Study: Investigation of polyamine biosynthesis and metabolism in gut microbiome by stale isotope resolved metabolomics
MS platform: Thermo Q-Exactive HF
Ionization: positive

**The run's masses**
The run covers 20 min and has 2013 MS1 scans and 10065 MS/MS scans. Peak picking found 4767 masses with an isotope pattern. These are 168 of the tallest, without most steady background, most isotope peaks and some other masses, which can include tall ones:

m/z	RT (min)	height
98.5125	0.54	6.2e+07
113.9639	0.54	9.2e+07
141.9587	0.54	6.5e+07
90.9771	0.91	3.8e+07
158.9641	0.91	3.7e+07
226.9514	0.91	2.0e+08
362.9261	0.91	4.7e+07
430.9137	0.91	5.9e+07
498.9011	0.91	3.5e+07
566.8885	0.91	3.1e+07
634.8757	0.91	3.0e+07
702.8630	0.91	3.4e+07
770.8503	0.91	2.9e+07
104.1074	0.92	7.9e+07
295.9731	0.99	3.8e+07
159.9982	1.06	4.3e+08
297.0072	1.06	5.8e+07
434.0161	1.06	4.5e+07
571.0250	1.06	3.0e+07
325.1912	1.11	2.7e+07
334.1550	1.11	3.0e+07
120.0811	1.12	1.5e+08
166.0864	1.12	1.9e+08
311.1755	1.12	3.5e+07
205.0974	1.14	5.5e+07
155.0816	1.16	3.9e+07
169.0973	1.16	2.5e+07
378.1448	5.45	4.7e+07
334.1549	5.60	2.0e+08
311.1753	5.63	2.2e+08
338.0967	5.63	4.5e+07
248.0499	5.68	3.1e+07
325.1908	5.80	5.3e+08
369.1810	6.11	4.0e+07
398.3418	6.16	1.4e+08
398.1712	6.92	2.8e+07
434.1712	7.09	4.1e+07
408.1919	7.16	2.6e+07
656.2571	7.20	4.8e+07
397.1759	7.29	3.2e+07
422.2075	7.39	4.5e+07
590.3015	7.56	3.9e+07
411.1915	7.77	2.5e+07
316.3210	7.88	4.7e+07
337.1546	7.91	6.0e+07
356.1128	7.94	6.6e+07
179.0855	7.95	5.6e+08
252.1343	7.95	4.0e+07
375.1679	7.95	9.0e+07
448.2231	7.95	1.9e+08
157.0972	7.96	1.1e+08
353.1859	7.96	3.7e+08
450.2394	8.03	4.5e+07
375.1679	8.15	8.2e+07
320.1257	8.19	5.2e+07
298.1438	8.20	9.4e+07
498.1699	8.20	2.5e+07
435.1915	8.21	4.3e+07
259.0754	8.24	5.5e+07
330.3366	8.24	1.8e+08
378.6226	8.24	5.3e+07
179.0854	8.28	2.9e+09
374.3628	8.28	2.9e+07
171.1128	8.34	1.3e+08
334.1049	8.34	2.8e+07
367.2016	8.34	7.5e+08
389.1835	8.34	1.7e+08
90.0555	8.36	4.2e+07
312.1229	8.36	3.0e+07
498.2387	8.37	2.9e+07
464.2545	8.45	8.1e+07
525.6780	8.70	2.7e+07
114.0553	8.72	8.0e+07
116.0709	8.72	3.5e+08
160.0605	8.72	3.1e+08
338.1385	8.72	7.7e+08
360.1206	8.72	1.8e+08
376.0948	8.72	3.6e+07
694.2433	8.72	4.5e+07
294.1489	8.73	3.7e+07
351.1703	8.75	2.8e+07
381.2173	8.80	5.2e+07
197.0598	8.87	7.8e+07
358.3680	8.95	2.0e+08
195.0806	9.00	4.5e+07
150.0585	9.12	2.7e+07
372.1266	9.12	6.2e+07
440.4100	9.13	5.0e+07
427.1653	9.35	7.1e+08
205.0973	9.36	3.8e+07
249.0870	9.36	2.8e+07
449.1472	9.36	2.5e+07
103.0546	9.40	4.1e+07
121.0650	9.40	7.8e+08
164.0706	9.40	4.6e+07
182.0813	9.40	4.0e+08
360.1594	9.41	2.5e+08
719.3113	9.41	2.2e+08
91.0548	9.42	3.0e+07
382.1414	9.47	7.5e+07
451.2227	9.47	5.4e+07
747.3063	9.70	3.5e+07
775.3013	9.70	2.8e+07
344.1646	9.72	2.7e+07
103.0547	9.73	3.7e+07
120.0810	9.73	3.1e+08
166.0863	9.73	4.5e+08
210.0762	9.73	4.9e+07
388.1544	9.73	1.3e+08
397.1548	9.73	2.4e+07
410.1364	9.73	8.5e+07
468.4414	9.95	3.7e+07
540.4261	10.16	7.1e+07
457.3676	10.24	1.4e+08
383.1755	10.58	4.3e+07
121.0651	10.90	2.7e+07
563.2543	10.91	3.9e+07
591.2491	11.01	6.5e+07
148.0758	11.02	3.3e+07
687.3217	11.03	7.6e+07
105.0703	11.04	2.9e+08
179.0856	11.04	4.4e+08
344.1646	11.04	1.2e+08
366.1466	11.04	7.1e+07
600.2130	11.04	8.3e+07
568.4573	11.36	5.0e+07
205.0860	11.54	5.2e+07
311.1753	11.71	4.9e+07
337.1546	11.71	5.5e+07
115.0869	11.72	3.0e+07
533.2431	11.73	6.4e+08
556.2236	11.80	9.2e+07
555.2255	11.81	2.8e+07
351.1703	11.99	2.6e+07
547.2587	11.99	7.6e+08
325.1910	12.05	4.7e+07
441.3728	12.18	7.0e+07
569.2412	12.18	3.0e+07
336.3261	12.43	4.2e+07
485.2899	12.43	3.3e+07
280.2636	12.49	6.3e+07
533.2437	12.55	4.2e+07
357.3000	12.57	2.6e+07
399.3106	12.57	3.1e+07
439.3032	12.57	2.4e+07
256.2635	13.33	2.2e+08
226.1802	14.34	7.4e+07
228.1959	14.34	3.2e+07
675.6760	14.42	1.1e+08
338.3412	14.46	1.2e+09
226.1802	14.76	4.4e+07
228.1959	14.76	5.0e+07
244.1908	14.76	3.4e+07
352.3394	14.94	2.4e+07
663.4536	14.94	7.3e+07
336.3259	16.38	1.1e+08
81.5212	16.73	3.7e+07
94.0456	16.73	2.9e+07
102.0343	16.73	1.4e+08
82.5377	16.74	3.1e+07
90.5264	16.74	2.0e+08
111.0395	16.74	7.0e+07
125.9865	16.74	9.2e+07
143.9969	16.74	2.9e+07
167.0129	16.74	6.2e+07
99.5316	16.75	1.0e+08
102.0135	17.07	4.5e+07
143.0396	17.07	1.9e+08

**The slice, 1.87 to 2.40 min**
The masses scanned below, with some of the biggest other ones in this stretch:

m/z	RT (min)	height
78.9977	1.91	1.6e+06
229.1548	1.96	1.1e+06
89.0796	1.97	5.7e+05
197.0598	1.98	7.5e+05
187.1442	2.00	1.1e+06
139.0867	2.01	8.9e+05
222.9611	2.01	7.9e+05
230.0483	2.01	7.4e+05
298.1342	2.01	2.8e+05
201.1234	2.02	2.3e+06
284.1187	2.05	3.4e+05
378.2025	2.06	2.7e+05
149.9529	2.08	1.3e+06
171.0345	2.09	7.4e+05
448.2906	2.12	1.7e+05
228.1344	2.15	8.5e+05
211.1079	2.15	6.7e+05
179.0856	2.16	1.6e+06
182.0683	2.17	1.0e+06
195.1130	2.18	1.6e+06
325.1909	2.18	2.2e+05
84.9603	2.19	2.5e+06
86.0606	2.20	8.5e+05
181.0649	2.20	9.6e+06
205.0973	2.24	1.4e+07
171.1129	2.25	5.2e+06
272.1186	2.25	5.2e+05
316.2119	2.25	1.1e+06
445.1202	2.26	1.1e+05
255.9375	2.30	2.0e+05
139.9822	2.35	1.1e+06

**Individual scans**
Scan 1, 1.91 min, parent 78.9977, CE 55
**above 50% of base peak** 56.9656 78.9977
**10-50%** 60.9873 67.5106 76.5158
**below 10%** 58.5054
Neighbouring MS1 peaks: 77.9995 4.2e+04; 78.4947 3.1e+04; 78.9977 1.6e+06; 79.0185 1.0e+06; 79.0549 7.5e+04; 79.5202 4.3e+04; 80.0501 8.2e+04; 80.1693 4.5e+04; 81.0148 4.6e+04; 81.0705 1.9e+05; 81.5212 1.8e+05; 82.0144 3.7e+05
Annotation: Likely inorganic or metal-containing ion. Confidence 0.80.

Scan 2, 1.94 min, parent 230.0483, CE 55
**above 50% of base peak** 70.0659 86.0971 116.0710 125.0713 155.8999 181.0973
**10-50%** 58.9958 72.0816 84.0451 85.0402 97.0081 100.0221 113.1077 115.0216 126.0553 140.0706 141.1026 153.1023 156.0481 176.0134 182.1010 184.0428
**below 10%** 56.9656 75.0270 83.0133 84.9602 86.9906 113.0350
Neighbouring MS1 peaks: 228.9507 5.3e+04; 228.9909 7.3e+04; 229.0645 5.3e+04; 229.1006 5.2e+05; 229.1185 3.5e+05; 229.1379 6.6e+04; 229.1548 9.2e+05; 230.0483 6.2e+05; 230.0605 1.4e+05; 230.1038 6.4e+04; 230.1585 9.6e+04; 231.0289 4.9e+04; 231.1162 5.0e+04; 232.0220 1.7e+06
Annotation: Tentative composition C9H12NO4S+. The call may need more than this one scan.

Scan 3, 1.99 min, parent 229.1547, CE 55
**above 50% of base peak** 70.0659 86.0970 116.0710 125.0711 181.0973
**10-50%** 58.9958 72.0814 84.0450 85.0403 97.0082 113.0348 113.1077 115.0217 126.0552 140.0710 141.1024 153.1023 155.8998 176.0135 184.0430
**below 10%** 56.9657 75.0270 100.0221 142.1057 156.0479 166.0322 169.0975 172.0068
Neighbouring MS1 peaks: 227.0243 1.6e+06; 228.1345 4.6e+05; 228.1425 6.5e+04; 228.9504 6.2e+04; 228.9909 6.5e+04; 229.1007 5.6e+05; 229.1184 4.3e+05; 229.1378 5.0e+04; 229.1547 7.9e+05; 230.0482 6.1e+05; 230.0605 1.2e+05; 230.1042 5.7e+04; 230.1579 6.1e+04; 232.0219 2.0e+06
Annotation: Tentative composition C11H21N2O3+. Confidence 0.77. The spectrum may be mixed.
Possible structures for C11H20N2O3 [M+H]+ (probability):
- Leucylproline, CC(C)CC(N)C(=O)N1CCCC1C(=O)O 19%
- H-Ile-Pro-OH, CCC(C)C(N)C(=O)N1CCCC1C(=O)O 6%
- not listed 75%
Peaks:
- 181.0973 = C9H13N2O2+
- 169.0975 = C8H13N2O2+ loss of C3H8O
- 153.1023 = C8H13N2O+ loss of C3H8O2
- 141.1024 = C7H13N2O+ loss of C4H8O2
- 140.0710 = C7H10NO2+ loss of C4H11NO
- 126.0552 = C6H8NO2+ loss of C5H13NO
- 125.0711 = C6H9N2O+ loss of C5H12O2
- 116.0710 = C5H10NO2+ loss of C6H11NO
- 113.1077 = C6H13N2+ loss of C5H8O3
- 113.0348 = C4H5N2O2+ loss of C7H16O
- 86.0970 = C5H12N+ loss of C6H9NO3
- 85.0403 = C3H5N2O+ loss of C8H16O2
- 84.0450 = C4H6NO+ loss of C7H15NO2
- 72.0814 = C4H10N+ loss of C7H11NO3
- 70.0659 = C4H8N+ loss of C7H13NO3

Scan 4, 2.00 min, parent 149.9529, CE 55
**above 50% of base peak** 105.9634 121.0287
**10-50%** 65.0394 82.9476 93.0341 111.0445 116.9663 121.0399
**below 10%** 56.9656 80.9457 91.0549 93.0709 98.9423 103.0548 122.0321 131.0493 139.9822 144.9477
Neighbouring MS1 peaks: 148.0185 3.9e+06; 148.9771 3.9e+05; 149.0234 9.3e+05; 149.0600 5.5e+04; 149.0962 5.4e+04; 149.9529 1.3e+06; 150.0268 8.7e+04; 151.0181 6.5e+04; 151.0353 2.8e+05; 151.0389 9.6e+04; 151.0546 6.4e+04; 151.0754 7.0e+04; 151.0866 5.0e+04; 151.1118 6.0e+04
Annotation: Losses from the precursor: CO2 to 105.9634.

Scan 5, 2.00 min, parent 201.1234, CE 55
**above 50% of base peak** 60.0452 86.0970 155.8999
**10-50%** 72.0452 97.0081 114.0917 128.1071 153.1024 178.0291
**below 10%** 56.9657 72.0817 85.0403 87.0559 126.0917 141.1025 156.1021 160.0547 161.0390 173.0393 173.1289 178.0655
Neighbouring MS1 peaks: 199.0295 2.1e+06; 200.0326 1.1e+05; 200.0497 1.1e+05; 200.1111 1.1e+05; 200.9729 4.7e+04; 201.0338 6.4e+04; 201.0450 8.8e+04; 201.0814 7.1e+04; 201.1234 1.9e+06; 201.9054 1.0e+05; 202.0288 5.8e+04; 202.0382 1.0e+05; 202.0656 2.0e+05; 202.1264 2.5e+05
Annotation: C9H17N2O3+; most likely C9H16N2O3 as [M+H]+. No structure assigned. Confidence 0.76.
Possible structures for C9H16N2O3 [M+H]+ (probability):
- CC(C)CC1N=C(O)C(CO)N=C1O 43%
- Cyclo-(Ile-Ser), CCC(C)C1NC(=O)C(CO)NC1=O 5%
- not listed 52%
Peaks:
- 173.1289 = C8H17N2O2+ loss of CO
- 156.1021 = C8H14NO2+ loss of CH3NO
- 153.1024 = C8H13N2O+ loss of CH4O2
- 141.1025 = C7H13N2O+ loss of C2H4O2
- 128.1071 = C7H14NO+ loss of C2H3NO2
- 126.0917 = C7H12NO+ loss of C2H5NO2
- 114.0917 = C6H12NO+ loss of C3H5NO2
- 87.0559 = C3H7N2O+ loss of C6H10O2
- 86.0970 = C5H12N+ loss of C4H5NO3
- 85.0403 = C3H5N2O+ loss of C6H12O2
- 72.0817 = C4H10N+ loss of C5H7NO3
- 72.0452 = C3H6NO+ loss of C6H11NO2
- 60.0452 = C2H6NO+ loss of C7H11NO2

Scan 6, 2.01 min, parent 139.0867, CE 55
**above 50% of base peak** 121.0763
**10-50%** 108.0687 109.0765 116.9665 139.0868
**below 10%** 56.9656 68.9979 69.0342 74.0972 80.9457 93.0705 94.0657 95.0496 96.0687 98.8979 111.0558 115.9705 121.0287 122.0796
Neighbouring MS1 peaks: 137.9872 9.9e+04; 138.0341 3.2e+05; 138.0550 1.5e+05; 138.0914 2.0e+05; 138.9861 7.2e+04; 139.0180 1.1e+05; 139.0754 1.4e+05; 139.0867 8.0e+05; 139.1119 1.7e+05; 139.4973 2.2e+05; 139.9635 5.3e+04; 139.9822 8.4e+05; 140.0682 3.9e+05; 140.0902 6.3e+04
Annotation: C7H11N2O+; most likely C7H10N2O as [M+H]+. No structure assigned. Confidence 0.88. The spectrum may be mixed.
Possible structures for C7H10N2O [M+H]+ (probability):
- 2-(3-methylpyrazin-2-yl)ethanol, Cc1nccnc1CCO 23%
- 2-(6-methylpyrazin-2-yl)ethanol, Cc1cncc(CCO)n1 21%
- 2-(5-methylpyrazin-2-yl)ethanol, Cc1cnc(CCO)cn1 5%
- 3-(2-methyl-1H-imidazol-5-yl)prop-2-en-1-ol, Cc1ncc(C=CCO)[nH]1 3%
- not listed 48%
Peaks:
- 139.0868 = C7H11N2O+ (precursor)
- 121.0763 = C7H9N2+ loss of H2O
- 111.0558 = C5H7N2O+ loss of C2H4
- 109.0765 = C6H9N2+ loss of CH2O
- 108.0687 = C6H8N2+•
- 95.0496 = C6H7O+ loss of CH4N2
- 94.0657 = C6H8N+ loss of CH3NO
- 69.0342 = C4H5O+ loss of C3H6N2

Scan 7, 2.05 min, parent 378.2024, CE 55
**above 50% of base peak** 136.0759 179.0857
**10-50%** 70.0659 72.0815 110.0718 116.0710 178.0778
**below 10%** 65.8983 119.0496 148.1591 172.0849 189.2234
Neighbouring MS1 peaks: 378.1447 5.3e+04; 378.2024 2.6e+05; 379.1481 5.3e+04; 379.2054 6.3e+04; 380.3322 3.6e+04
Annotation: [M+H]+ of C19H27N3O5; a weak lead is Tyr-Val-Pro, CC(C)C(NC(=O)C(N)Cc1ccc(O)cc1)C(=O)N1CCCC1C(=O)O or something close to it. Confidence 0.52.
Possible structures for C19H27N3O5 [M+H]+ (probability):
- Tyr-Val-Pro, CC(C)C(NC(=O)C(N)Cc1ccc(O)cc1)C(=O)N1CCCC1C(=O)O 37%
- Val-Tyr-Pro, CC(C)C(N)C(=O)NC(Cc1ccc(O)cc1)C(=O)N1CCCC1C(=O)O 8%
- not listed 55%
Peaks:
- 179.0857 = C14H11+
- 178.0778 = C14H10+•
- 136.0759 = C8H10NO+
- 119.0496 = C8H7O+
- 116.0710 = C5H10NO2+
- 110.0718 = C5H8N3+
- 72.0815 = C4H10N+
- 70.0659 = C4H8N+

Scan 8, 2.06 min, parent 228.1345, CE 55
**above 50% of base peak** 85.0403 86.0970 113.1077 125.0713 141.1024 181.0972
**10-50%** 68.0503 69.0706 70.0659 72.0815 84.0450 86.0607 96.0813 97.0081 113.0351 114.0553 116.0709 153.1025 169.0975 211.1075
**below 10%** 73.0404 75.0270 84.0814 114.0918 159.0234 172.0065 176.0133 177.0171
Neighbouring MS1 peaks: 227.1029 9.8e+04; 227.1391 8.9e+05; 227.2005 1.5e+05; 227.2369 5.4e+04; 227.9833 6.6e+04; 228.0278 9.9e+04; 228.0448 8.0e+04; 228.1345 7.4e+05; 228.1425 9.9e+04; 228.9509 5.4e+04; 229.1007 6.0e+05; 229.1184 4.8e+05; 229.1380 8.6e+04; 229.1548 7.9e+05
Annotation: Tentative composition C10H18N3O3+. Confidence 0.76. Likely class: Carboxylic acids and derivatives.
Peaks:
- 181.0972 = C9H13N2O2+ loss of CH5NO
- 169.0975 = C8H13N2O2+ loss of C2H5NO
- 153.1025 = C8H13N2O+ loss of C2H5NO2
- 141.1024 = C7H13N2O+ loss of C3H5NO2
- 125.0713 = C6H9N2O+ loss of C4H9NO2
- 116.0709 = C5H10NO2+ loss of C5H8N2O
- 114.0918 = C6H12NO+ loss of C4H6N2O2
- 114.0553 = C5H8NO2+ loss of C5H10N2O
- 113.1077 = C6H13N2+ loss of C4H5NO3
- 113.0351 = C4H5N2O2+ loss of C6H13NO
- 96.0813 = C6H10N+ loss of C4H8N2O3
- 86.0970 = C5H12N+ loss of C5H6N2O3
- 86.0607 = C4H8NO+ loss of C6H10N2O2
- 85.0403 = C3H5N2O+ loss of C7H13NO2
- 84.0814 = C5H10N+ loss of C5H8N2O3
- 84.0450 = C4H6NO+ loss of C6H12N2O2
- 73.0404 = C2H5N2O+ loss of C8H13NO2
- 72.0815 = C4H10N+ loss of C6H8N2O3
- 70.0659 = C4H8N+ loss of C6H10N2O3
- 69.0706 = C5H9+ loss of C5H9N3O3
- 68.0503 = C4H6N+ loss of C6H12N2O3

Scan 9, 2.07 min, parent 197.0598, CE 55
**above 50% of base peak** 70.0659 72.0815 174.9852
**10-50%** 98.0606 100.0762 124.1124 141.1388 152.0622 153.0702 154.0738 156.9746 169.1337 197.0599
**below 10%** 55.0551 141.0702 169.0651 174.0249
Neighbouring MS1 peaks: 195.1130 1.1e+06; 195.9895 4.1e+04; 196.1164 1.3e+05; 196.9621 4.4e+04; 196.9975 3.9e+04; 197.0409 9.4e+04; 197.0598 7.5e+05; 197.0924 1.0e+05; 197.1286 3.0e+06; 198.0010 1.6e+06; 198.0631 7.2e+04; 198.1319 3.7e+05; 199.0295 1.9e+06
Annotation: Losses from the precursor: CO2 to 153.0702. By mass alone: 141.0702 C11H9+, 100.0762 C5H10NO+, 72.0815 C4H10N+, 70.0659 C4H8N+. Possible markers: 70.0659 (proline immonium). The spectrum may be mixed.

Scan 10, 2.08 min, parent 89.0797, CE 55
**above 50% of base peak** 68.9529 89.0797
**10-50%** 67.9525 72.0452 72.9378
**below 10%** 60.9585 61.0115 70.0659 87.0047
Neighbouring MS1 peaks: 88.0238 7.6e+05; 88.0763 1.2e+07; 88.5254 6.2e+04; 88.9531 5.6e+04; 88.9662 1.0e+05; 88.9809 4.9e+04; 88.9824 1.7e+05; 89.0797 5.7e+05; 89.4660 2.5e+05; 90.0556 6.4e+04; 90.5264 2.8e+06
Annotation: Unassigned. The spectrum may be mixed.

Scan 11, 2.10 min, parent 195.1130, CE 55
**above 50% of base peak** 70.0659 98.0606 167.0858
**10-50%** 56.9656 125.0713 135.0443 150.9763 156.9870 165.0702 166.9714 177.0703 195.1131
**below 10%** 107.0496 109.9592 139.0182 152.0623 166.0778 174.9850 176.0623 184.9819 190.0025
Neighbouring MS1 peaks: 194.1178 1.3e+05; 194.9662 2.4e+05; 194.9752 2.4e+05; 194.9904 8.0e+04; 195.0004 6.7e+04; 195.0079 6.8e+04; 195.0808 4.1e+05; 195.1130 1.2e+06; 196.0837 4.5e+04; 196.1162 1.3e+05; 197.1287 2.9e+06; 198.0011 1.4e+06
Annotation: Ion formula C10H15N2O2+; adduct and structure open. Confidence 0.94.
Peaks:
- 195.1131 = C10H15N2O2+ (precursor)
- 135.0443 = C8H7O2+ loss of C2H8N2
- 125.0713 = C6H9N2O+ loss of C4H6O
- 107.0496 = C7H7O+ loss of C3H8N2O
- 98.0606 = C5H8NO+ loss of C5H7NO
- 70.0659 = C4H8N+ loss of C6H7NO2

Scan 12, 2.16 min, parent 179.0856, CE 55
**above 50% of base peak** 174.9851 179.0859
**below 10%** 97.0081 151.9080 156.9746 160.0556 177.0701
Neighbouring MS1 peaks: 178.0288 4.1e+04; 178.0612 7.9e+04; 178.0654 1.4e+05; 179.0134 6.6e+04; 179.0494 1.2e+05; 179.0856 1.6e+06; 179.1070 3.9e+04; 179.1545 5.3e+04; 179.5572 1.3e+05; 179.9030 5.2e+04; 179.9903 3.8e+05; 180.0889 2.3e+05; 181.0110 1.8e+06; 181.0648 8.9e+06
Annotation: Ion formula C14H11+; adduct and structure open. May be an in-source fragment.

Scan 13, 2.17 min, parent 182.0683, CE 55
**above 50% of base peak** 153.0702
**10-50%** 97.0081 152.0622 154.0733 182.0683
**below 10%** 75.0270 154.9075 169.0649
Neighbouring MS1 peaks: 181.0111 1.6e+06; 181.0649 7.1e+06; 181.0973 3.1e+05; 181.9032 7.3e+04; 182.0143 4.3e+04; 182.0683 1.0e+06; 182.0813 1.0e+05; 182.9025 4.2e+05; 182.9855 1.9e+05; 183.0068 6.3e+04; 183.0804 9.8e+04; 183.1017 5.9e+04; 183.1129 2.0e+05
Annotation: [M+H]+ of C13H8O; best candidate, uncertain: Fluorenone, O=C1c2ccccc2-c2ccccc21. What was isolated is the M+1 isotope of that ion. Confidence 0.63.

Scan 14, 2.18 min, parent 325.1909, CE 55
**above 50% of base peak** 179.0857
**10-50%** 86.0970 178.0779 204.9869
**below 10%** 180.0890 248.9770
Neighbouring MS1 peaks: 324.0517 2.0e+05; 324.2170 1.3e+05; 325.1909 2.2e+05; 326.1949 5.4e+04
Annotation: Tentative composition C20H25N2O2+. The call may need more than this one scan. Confidence 0.78.
Peaks:
- 179.0857 = C14H11+ loss of C6H14N2O2
- 178.0779 = C14H10+•
- 86.0970 = C5H12N+

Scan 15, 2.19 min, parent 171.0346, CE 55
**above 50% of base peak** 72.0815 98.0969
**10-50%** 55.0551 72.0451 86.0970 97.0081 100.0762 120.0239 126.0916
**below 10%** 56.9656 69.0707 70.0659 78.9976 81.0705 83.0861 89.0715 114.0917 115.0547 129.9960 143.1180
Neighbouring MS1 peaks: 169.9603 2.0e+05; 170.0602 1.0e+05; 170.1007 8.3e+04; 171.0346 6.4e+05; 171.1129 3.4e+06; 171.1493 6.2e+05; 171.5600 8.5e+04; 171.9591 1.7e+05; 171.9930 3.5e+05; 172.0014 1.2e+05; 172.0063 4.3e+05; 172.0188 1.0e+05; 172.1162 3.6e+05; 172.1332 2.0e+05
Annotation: Not annotated. The spectrum may be mixed.

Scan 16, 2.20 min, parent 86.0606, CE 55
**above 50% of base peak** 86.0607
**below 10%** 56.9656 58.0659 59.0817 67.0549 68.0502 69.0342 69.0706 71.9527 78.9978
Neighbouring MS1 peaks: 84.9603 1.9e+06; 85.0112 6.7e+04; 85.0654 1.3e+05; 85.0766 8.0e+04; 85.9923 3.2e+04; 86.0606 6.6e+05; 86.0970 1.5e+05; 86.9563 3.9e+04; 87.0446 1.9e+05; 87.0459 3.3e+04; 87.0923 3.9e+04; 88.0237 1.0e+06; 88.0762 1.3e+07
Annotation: C4H8NO+; most likely C4H7NO as [M+H]+. No structure assigned.

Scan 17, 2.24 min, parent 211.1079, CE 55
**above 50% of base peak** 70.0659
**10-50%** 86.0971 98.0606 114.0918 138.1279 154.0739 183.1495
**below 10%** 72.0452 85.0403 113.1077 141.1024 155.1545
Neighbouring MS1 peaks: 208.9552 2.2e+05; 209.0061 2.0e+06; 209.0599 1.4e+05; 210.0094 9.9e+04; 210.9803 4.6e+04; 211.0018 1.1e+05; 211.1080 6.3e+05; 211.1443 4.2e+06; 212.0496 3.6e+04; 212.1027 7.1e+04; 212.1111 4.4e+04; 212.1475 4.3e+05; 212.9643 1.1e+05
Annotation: C10H15N2O3+; most likely C10H14N2O3 as [M+H]+. No structure assigned. Confidence 0.96. Likely class: Carboxylic acids and derivatives.
Possible structures for C10H14N2O3 [M+H]+ (probability):
- Cyclic-Pro-hyp, O=C1C2CC(O)CN2C(=O)C2CCCN12 22%
- not listed 78%
Peaks:
- 154.0739 = C7H10N2O2+•
- 141.1024 = C7H13N2O+ loss of C3H2O2
- 114.0918 = C6H12NO+ loss of C4H3NO2
- 113.1077 = C6H13N2+ loss of C4H2O3
- 98.0606 = C5H8NO+ loss of C5H7NO2
- 86.0971 = C5H12N+ loss of C5H3NO3
- 85.0403 = C3H5N2O+ loss of C7H10O2
- 72.0452 = C3H6NO+ loss of C7H9NO2
- 70.0659 = C4H8N+ loss of C6H7NO3

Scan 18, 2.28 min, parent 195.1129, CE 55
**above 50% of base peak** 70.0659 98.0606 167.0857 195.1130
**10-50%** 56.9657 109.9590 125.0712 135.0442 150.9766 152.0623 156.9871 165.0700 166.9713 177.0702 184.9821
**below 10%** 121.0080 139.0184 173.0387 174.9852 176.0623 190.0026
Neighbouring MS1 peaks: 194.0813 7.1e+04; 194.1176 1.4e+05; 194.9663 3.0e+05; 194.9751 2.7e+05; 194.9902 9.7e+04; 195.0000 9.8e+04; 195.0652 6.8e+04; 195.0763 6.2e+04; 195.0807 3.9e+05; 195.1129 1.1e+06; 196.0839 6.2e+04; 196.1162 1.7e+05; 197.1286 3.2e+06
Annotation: Tentative composition C10H15N2O2+. The spectrum may be mixed.

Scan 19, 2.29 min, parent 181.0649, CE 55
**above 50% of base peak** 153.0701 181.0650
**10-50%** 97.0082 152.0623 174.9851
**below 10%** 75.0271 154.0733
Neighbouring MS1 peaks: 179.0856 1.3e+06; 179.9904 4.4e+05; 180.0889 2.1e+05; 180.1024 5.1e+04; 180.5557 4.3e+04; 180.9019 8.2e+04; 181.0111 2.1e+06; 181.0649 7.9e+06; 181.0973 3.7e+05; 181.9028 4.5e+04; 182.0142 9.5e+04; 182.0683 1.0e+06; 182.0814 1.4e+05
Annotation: C13H9O+; most likely C13H8O as [M+H]+. No structure assigned. Confidence 0.81.
Possible structures for C13H8O [M+H]+ (probability):
- Fluorenone, O=C1c2ccccc2-c2ccccc21 42%
- Phenalen-1-one, O=C1C=Cc2cccc3cccc1c23 6%
- not listed 52%
Peaks:
- 181.0650 = C13H9O+ (precursor)
- 153.0701 = C12H9+ loss of CO
- 152.0623 = C12H8+•

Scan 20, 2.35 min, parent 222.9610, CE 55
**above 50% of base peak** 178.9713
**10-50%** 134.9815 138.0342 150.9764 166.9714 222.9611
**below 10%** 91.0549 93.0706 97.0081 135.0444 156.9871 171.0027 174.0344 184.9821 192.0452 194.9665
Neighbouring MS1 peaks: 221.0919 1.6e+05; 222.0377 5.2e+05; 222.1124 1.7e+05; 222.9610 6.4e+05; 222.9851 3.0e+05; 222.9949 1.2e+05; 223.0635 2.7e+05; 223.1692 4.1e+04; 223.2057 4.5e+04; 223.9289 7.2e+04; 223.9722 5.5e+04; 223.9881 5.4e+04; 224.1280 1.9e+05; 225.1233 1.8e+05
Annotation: Likely inorganic or metal-containing ion. Confidence 0.80. The spectrum may be mixed.

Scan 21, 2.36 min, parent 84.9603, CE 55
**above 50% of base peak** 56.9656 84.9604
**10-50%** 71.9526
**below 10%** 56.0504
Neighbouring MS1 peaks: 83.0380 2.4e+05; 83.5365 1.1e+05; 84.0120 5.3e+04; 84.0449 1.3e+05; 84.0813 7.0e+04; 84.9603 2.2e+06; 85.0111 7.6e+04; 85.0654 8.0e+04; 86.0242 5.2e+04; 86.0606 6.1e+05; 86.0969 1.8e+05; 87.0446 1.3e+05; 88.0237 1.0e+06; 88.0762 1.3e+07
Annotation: Likely inorganic or metal-containing ion. Confidence 0.80.

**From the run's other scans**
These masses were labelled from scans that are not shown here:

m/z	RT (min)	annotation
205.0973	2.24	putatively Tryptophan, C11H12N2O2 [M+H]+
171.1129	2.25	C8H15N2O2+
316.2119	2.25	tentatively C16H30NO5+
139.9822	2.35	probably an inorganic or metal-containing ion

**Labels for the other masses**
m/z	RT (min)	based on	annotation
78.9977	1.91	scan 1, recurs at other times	probably an inorganic or metal-containing ion (perhaps background, or a peak's tail)
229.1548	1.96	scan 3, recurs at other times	tentatively C11H21N2O3+ (the spectrum may be mixed) (perhaps background, or a peak's tail)
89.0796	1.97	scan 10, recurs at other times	unknown (perhaps background, or a peak's tail)
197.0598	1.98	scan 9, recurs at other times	unknown (perhaps background, or a peak's tail)
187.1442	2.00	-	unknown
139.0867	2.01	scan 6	probably C7H10N2O [M+H]+ (the spectrum may be mixed)
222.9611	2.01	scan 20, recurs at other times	probably an inorganic or metal-containing ion (perhaps background, or a peak's tail)
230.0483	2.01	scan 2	tentatively C9H12NO4S+
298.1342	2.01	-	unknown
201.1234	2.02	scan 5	probably C9H16N2O3 [M+H]+
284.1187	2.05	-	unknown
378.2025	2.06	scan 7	tentatively Tyr-Val-Pro or an isomer, C19H27N3O5 [M+H]+
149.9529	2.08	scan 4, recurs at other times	unknown (perhaps background, or a peak's tail)
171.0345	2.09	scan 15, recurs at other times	unknown (perhaps background, or a peak's tail)
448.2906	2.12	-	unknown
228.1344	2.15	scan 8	tentatively C10H18N3O3+
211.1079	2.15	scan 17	probably C10H14N2O3 [M+H]+
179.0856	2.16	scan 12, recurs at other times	probably C14H11+ (perhaps background, or a peak's tail)
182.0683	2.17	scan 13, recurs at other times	perhaps an isotope peak of C13H9O+ (perhaps background, or a peak's tail)
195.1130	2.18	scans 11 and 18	C10H15N2O2+
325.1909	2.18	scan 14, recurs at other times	tentatively C20H25N2O2+ (perhaps background, or a peak's tail)
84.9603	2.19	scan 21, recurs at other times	probably an inorganic or metal-containing ion (perhaps background, or a peak's tail)
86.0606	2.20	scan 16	probably C4H7NO [M+H]+
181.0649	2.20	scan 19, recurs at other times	probably C13H8O [M+H]+ (perhaps background, or a peak's tail)
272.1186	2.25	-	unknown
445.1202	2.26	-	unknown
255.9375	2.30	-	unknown